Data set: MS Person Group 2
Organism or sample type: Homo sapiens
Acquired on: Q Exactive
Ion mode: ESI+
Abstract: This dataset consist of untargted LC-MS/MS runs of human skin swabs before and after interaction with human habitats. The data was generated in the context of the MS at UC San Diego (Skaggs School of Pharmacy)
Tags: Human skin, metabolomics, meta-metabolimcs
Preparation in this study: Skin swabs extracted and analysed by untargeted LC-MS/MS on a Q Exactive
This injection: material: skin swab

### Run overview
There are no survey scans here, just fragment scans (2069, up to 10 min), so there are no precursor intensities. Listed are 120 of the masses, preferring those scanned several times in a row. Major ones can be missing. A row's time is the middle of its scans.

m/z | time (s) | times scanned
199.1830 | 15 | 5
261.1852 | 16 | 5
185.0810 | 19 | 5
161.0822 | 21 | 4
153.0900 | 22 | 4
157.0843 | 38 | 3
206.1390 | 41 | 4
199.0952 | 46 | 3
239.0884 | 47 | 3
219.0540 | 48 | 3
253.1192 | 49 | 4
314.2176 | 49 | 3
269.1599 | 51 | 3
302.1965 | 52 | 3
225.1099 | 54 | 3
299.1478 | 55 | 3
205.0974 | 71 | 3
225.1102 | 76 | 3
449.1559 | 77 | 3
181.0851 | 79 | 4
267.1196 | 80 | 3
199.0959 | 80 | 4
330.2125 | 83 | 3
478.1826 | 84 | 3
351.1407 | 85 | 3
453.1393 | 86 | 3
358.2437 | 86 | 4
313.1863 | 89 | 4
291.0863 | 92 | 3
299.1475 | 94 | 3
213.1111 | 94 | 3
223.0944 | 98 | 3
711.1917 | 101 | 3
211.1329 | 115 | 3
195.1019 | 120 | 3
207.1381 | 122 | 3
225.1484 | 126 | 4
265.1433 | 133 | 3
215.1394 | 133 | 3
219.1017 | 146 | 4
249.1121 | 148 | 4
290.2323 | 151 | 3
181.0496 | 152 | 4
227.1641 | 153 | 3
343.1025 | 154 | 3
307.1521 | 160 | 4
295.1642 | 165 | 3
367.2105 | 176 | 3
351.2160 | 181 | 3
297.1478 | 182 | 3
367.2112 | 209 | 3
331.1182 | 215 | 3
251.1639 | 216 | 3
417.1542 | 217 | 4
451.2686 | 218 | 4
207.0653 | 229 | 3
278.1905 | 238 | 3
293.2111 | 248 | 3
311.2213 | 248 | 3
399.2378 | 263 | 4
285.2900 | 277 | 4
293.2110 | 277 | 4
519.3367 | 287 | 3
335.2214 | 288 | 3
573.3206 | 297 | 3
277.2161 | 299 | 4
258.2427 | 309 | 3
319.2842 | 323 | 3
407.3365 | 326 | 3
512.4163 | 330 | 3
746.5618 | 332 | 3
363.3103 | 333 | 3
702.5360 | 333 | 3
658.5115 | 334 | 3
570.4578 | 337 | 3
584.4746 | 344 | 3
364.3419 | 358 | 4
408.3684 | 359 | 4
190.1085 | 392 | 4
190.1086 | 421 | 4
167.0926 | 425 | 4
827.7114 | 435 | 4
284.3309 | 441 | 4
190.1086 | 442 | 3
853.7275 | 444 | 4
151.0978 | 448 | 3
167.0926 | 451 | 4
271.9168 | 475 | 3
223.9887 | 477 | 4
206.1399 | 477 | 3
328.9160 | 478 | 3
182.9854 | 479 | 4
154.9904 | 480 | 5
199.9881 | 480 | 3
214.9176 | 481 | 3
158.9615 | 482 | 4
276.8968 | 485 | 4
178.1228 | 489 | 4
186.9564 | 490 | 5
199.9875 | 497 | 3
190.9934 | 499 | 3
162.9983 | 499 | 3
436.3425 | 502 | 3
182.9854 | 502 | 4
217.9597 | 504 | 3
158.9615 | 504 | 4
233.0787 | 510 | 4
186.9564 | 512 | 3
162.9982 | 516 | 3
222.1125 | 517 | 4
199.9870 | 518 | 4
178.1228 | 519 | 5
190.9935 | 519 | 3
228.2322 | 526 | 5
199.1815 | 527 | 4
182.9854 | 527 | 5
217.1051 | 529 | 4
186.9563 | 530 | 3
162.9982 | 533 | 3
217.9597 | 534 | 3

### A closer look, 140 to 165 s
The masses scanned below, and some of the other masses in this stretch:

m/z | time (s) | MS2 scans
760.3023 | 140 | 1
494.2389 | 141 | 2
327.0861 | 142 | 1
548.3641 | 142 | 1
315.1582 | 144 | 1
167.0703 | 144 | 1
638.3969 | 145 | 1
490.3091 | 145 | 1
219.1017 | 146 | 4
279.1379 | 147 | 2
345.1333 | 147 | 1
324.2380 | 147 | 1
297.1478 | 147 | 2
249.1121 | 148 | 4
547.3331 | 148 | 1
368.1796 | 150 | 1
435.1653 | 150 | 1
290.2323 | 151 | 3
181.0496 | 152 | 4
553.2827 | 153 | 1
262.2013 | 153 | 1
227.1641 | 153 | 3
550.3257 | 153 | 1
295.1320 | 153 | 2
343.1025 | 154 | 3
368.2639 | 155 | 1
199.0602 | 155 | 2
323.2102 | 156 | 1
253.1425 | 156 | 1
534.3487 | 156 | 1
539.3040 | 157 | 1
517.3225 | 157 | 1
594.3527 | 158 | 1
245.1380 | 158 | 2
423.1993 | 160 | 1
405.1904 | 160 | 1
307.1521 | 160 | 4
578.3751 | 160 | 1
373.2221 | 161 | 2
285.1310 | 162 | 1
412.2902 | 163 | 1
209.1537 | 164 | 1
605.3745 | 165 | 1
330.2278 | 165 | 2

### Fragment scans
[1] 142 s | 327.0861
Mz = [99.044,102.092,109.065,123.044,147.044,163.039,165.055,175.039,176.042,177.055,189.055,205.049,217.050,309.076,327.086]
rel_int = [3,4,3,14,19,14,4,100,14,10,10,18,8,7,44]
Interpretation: Peaks explained: 205.049 C11H9O4+, 175.039 C10H7O3+, 147.044 C9H7O2+, 123.044 C7H7O2+. Composition C18H15O6+; not identified further.

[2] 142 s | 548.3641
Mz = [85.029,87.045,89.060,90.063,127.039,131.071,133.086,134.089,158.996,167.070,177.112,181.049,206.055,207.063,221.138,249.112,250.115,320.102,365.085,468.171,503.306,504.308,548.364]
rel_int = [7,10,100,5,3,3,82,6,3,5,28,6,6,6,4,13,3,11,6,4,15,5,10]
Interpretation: Fragment formulas: 503.306 C22H47O12+, 177.112 C8H17O4+, 133.086 C6H13O3+, 89.060 C4H9O2+. C24H54NO12+; most likely C24H50O12 as [M+NH4]+. No structure assigned. Likely class: Organooxygen compounds.
Structure candidates for C24H50O12 [M+NH4]+, most likely first:
CCOCCOCCOCCOCCOCCOCCOCCOCCOCCOCCOCCO (in silico): 0.13
none of these: 0.87

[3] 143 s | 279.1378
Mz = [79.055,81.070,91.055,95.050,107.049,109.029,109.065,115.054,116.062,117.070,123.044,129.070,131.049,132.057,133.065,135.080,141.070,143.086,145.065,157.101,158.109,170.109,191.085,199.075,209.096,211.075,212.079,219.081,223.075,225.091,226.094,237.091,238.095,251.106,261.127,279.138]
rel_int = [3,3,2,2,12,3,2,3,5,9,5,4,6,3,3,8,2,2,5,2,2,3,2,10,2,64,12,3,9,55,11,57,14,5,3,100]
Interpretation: Peaks explained: 237.091 C16H13O2+, 211.075 C14H11O2+. Composition C19H19O2+; not identified further.

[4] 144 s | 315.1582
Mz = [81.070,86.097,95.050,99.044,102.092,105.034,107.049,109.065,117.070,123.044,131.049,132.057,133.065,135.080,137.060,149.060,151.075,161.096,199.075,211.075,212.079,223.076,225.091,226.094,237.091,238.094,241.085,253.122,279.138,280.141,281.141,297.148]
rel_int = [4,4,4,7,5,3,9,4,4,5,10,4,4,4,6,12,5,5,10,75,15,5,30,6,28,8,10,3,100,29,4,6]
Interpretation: Assigned ions: 279.138 C19H19O2+, 241.085 C15H13O3+, 237.091 C16H13O2+, 225.091 C15H13O2+, 211.075 C14H11O2+, 149.060 C9H9O2+. [M+H]+ of C19H22O4; a weak lead is Oc1ccc2cc1Oc1ccc(cc1)CCC(O)CC(O)CC2 or something close to it.
Structure candidates for C19H22O4 [M+H]+, most likely first:
Oc1ccc2cc1Oc1ccc(cc1)CCC(O)CC(O)CC2: 0.32
Oc1ccc2cc1Oc1ccc(cc1)CCCCC(O)C(O)C2 (in silico): 0.04
Oc1ccc2cc1Oc1ccc(cc1)C(O)CCCC(O)CC2: 0.04
Oc1ccc2cc1Oc1ccc(cc1)C(O)CC(O)CCCC2: 0.03
none of these: 0.57

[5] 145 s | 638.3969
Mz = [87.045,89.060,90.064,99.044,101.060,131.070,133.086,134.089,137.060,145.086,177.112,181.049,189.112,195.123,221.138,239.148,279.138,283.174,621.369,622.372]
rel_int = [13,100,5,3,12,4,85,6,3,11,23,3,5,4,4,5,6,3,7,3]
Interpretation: Peaks explained: 133.086 C6H13O3+, 89.060 C4H9O2+. Level 3: related to the [M+NH4]+ ion of HO-PEG13-OH, OCCOCCOCCOCCOCCOCCOCCOCCOCCOCCOCCOCCOCCO, with +CH2O (+30.0106 Da). Formula C27H56O15, [M+NH4]+. The scaffold is a hypothesis.

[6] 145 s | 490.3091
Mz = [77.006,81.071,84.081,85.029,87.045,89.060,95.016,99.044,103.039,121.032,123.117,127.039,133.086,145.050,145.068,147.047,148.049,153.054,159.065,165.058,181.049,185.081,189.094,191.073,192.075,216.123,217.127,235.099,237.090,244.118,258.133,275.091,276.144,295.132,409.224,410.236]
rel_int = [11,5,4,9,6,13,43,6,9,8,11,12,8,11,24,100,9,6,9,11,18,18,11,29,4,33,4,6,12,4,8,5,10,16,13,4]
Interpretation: Fragments with one fitting formula: 145.050 C6H9O4+, 127.039 C6H7O3+, 123.117 C9H15+, 103.039 C4H7O3+, 89.060 C4H9O2+.

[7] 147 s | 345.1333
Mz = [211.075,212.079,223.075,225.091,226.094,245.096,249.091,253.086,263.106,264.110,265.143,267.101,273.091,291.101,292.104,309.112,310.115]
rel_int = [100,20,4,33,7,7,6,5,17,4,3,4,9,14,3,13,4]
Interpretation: Fragment formulas: 263.106 C18H15O2+, 225.091 C15H13O2+, 211.075 C14H11O2+. C19H21O6+; most likely C19H20O6 as [M+H]+. No structure assigned.
Structure candidates for C19H20O6 [M+H]+, most likely first:
carpinontriol B, O=C1CCc2ccc(O)c(c2)-c2cc(ccc2O)CC(O)C(O)C1O: 0.13
Carpinontriol A, O=C1CC(O)C(O)Cc2ccc(O)c(c2)-c2cc(ccc2O)CC1O: 0.11
O=C1CC(O)Cc2ccc(O)c(c2)-c2cc(ccc2O)CC(O)C1O: 0.04
none of these: 0.72

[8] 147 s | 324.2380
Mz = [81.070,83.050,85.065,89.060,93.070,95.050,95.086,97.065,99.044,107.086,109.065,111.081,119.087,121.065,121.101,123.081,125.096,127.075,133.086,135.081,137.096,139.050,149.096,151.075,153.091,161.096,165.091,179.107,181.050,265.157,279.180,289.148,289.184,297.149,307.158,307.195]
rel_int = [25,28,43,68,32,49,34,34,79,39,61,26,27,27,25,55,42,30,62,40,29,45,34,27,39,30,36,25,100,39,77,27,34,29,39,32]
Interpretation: Best ion formula, uncertain: C15H34NO6+. This spectrum alone may not be enough to confirm it.

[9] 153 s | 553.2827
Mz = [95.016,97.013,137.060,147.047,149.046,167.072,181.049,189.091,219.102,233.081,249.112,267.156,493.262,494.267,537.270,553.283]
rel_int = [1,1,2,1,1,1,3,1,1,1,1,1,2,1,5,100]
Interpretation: Precursor loses C2H4O2 to 493.262. Fragments with one fitting formula: 149.046 C6H5N4O+.

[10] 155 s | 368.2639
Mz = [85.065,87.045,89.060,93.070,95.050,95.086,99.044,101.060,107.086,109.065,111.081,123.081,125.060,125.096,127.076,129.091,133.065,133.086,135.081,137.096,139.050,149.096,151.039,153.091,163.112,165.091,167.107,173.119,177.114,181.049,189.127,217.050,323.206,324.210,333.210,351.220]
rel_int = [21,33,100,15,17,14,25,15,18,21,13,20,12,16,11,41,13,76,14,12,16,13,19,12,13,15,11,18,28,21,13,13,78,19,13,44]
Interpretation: Best ion formula, uncertain: C17H38NO7+. This spectrum alone may not be enough to confirm it.

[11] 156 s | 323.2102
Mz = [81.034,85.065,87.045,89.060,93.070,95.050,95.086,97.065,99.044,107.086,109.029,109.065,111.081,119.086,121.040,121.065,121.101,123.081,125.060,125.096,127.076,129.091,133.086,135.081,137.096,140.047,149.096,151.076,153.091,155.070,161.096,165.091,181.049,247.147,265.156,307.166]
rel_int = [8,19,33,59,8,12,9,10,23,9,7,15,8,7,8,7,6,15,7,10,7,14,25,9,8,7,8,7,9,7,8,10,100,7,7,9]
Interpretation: Fragments with one fitting formula: 133.086 C6H13O3+, 99.044 C5H7O2+, 89.060 C4H9O2+, 87.045 C4H7O2+, 85.065 C5H9O+.

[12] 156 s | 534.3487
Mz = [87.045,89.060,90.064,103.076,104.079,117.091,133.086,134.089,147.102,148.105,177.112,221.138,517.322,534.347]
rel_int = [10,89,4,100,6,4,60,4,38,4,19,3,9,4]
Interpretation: Assigned ions: 103.076 C5H11O2+, 89.060 C4H9O2+. [M+NH4]+ of C23H48O12, probably COCCOCCOCCOCCOCCOCCOCCOCCOCCOCCOCCO.
Structure candidates for C23H48O12 [M+NH4]+, most likely first:
COCCOCCOCCOCCOCCOCCOCCOCCOCCOCCOCCO: 0.77
none of these: 0.23

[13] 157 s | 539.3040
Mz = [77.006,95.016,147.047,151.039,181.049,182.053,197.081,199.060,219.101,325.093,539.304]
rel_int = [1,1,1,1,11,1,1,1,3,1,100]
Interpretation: Comes out with scan 12, and the two masses fit one molecule, C23H48O12, as [M+NH4]+ there and [M+Na]+ here. [M+Na]+ of C23H48O12; best candidate, uncertain: COCCOCCOCCOCCOCCOCCOCCOCCOCCOCCOCCO. Likely class: Organooxygen compounds. This ion alone may not settle the call.

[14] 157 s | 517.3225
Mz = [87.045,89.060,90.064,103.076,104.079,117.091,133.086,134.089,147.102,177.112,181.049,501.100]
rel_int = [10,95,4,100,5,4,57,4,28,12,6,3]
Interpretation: Appears at about the same time as scan 12, and together they fit one molecule, C23H48O12, as [M+NH4]+ there and [M+H]+ here. Fragments: 133.086 C6H13O3+, 103.076 C5H11O2+, 89.060 C4H9O2+. [M+H]+ of C23H48O12; best candidate, uncertain: COCCOCCOCCOCCOCCOCCOCCOCCOCCOCCOCCO.
Structure candidates for C23H48O12 [M+H]+, most likely first:
COCCOCCOCCOCCOCCOCCOCCOCCOCCOCCOCCO: 0.70
none of these: 0.30

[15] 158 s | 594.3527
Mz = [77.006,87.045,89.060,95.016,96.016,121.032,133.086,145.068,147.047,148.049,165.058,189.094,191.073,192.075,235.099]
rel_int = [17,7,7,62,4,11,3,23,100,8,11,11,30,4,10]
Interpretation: Fragments with one fitting formula: 89.060 C4H9O2+, 87.045 C4H7O2+.

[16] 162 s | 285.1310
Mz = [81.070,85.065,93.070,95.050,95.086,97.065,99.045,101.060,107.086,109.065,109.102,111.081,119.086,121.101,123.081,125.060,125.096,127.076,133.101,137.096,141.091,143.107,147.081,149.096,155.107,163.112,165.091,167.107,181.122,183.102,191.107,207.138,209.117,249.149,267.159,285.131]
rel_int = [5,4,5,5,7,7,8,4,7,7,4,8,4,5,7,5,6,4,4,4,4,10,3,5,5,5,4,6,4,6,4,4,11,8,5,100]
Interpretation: C12H22NaO6+; most likely C12H22O6 as [M+Na]+. No structure assigned. This ion alone may not settle the call.

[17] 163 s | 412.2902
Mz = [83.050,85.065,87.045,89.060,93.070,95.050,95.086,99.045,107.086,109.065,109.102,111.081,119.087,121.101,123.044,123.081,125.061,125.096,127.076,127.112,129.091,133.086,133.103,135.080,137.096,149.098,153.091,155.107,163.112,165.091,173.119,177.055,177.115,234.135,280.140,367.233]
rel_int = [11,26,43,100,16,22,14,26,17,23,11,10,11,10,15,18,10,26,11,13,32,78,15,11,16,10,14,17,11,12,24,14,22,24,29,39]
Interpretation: Formula candidates: C19H42NO8+, score 0.52. Under C19H42NO8+: assigned ions: 367.233 C17H35O8+, 133.086 C6H13O3+, 89.060 C4H9O2+, 87.045 C4H7O2+. Precursor loses C2H7N to 367.233.

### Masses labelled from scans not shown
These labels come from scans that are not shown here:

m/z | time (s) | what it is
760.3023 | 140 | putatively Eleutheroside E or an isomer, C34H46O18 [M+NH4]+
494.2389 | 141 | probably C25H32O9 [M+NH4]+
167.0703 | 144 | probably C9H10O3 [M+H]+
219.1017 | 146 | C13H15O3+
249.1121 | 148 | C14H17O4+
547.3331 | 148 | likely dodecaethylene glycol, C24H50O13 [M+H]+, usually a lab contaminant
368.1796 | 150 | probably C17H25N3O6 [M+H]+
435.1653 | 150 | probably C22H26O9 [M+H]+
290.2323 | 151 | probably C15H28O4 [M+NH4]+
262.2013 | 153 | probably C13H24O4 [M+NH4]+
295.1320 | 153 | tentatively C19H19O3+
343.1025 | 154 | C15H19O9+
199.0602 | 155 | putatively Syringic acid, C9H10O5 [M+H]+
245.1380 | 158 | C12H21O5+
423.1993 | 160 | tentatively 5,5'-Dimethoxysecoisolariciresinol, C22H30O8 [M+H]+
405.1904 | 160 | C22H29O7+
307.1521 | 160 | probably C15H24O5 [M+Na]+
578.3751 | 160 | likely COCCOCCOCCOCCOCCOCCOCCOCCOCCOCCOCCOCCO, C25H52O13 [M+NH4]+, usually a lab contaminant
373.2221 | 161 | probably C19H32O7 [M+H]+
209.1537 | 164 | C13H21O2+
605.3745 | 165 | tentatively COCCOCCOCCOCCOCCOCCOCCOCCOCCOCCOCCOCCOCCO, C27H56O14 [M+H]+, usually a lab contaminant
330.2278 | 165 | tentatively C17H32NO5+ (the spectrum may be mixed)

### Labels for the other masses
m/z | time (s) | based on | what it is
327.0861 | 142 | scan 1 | C18H15O6+
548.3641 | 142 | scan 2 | probably C24H50O12 [M+NH4]+, in a PEG-type series, so probably a contaminant
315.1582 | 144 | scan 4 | tentatively Oc1ccc2cc1Oc1ccc(cc1)CCC(O)CC(O)CC2 or an isomer, C19H22O4 [M+H]+
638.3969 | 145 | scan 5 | probably C27H56O15 [M+NH4]+, in a PEG-type series, so probably a contaminant
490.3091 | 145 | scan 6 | no label
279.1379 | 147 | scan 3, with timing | probably [M+H-2H2O]+ of the molecule that gives 315.1582 (tentatively Oc1ccc2cc1Oc1ccc(cc1)CCC(O)CC(O)CC2 or an isomer)
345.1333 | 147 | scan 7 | probably C19H20O6 [M+H]+
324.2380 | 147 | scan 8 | tentatively C15H34NO6+
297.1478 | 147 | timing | probably [M+H-H2O]+ of the molecule that gives 315.1582 (tentatively Oc1ccc2cc1Oc1ccc(cc1)CCC(O)CC(O)CC2 or an isomer)
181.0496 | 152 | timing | probably [M+H-H2O]+ of the molecule that gives 199.0602 (putatively Syringic acid)
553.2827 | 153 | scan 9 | no label
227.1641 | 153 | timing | probably [M+H-H2O]+ of the molecule that gives 262.2013 (C13H24O4)
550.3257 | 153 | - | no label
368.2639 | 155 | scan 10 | tentatively C17H38NO7+
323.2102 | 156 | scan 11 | no label
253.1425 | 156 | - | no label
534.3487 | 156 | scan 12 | likely COCCOCCOCCOCCOCCOCCOCCOCCOCCOCCOCCO, C23H48O12 [M+NH4]+, usually a lab contaminant
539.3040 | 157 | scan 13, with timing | probably [M+Na]+ of the molecule that gives 534.3487 (likely COCCOCCOCCOCCOCCOCCOCCOCCOCCOCCOCCO), usually a lab contaminant
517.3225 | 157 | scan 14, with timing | probably [M+H]+ of the molecule that gives 534.3487 (likely COCCOCCOCCOCCOCCOCCOCCOCCOCCOCCOCCO), usually a lab contaminant
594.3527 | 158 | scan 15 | no label
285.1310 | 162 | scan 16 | probably C12H22O6 [M+Na]+
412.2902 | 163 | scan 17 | no label

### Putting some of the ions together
- At 144 s, 3 masses probably come from one molecule, tentatively Oc1ccc2cc1Oc1ccc(cc1)CCC(O)CC(O)CC2 or an isomer (C19H22O4): 315.1582 [M+H]+, 297.1478 [M+H-H2O]+ and 279.1379 [M+H-2H2O]+.
- At 153 s, 2 masses probably come from one molecule, C13H24O4: 262.2013 [M+NH4]+ and 227.1641 [M+H-H2O]+.
- At 155 s, 2 masses probably come from one molecule, putatively Syringic acid (C9H10O5): 199.0602 [M+H]+ and 181.0496 [M+H-H2O]+.
- At 156 s, 3 masses probably come from one molecule, likely COCCOCCOCCOCCOCCOCCOCCOCCOCCOCCOCCO (C23H48O12), usually a lab contaminant: 534.3487 [M+NH4]+, 517.3225 [M+H]+ and 539.3040 [M+Na]+.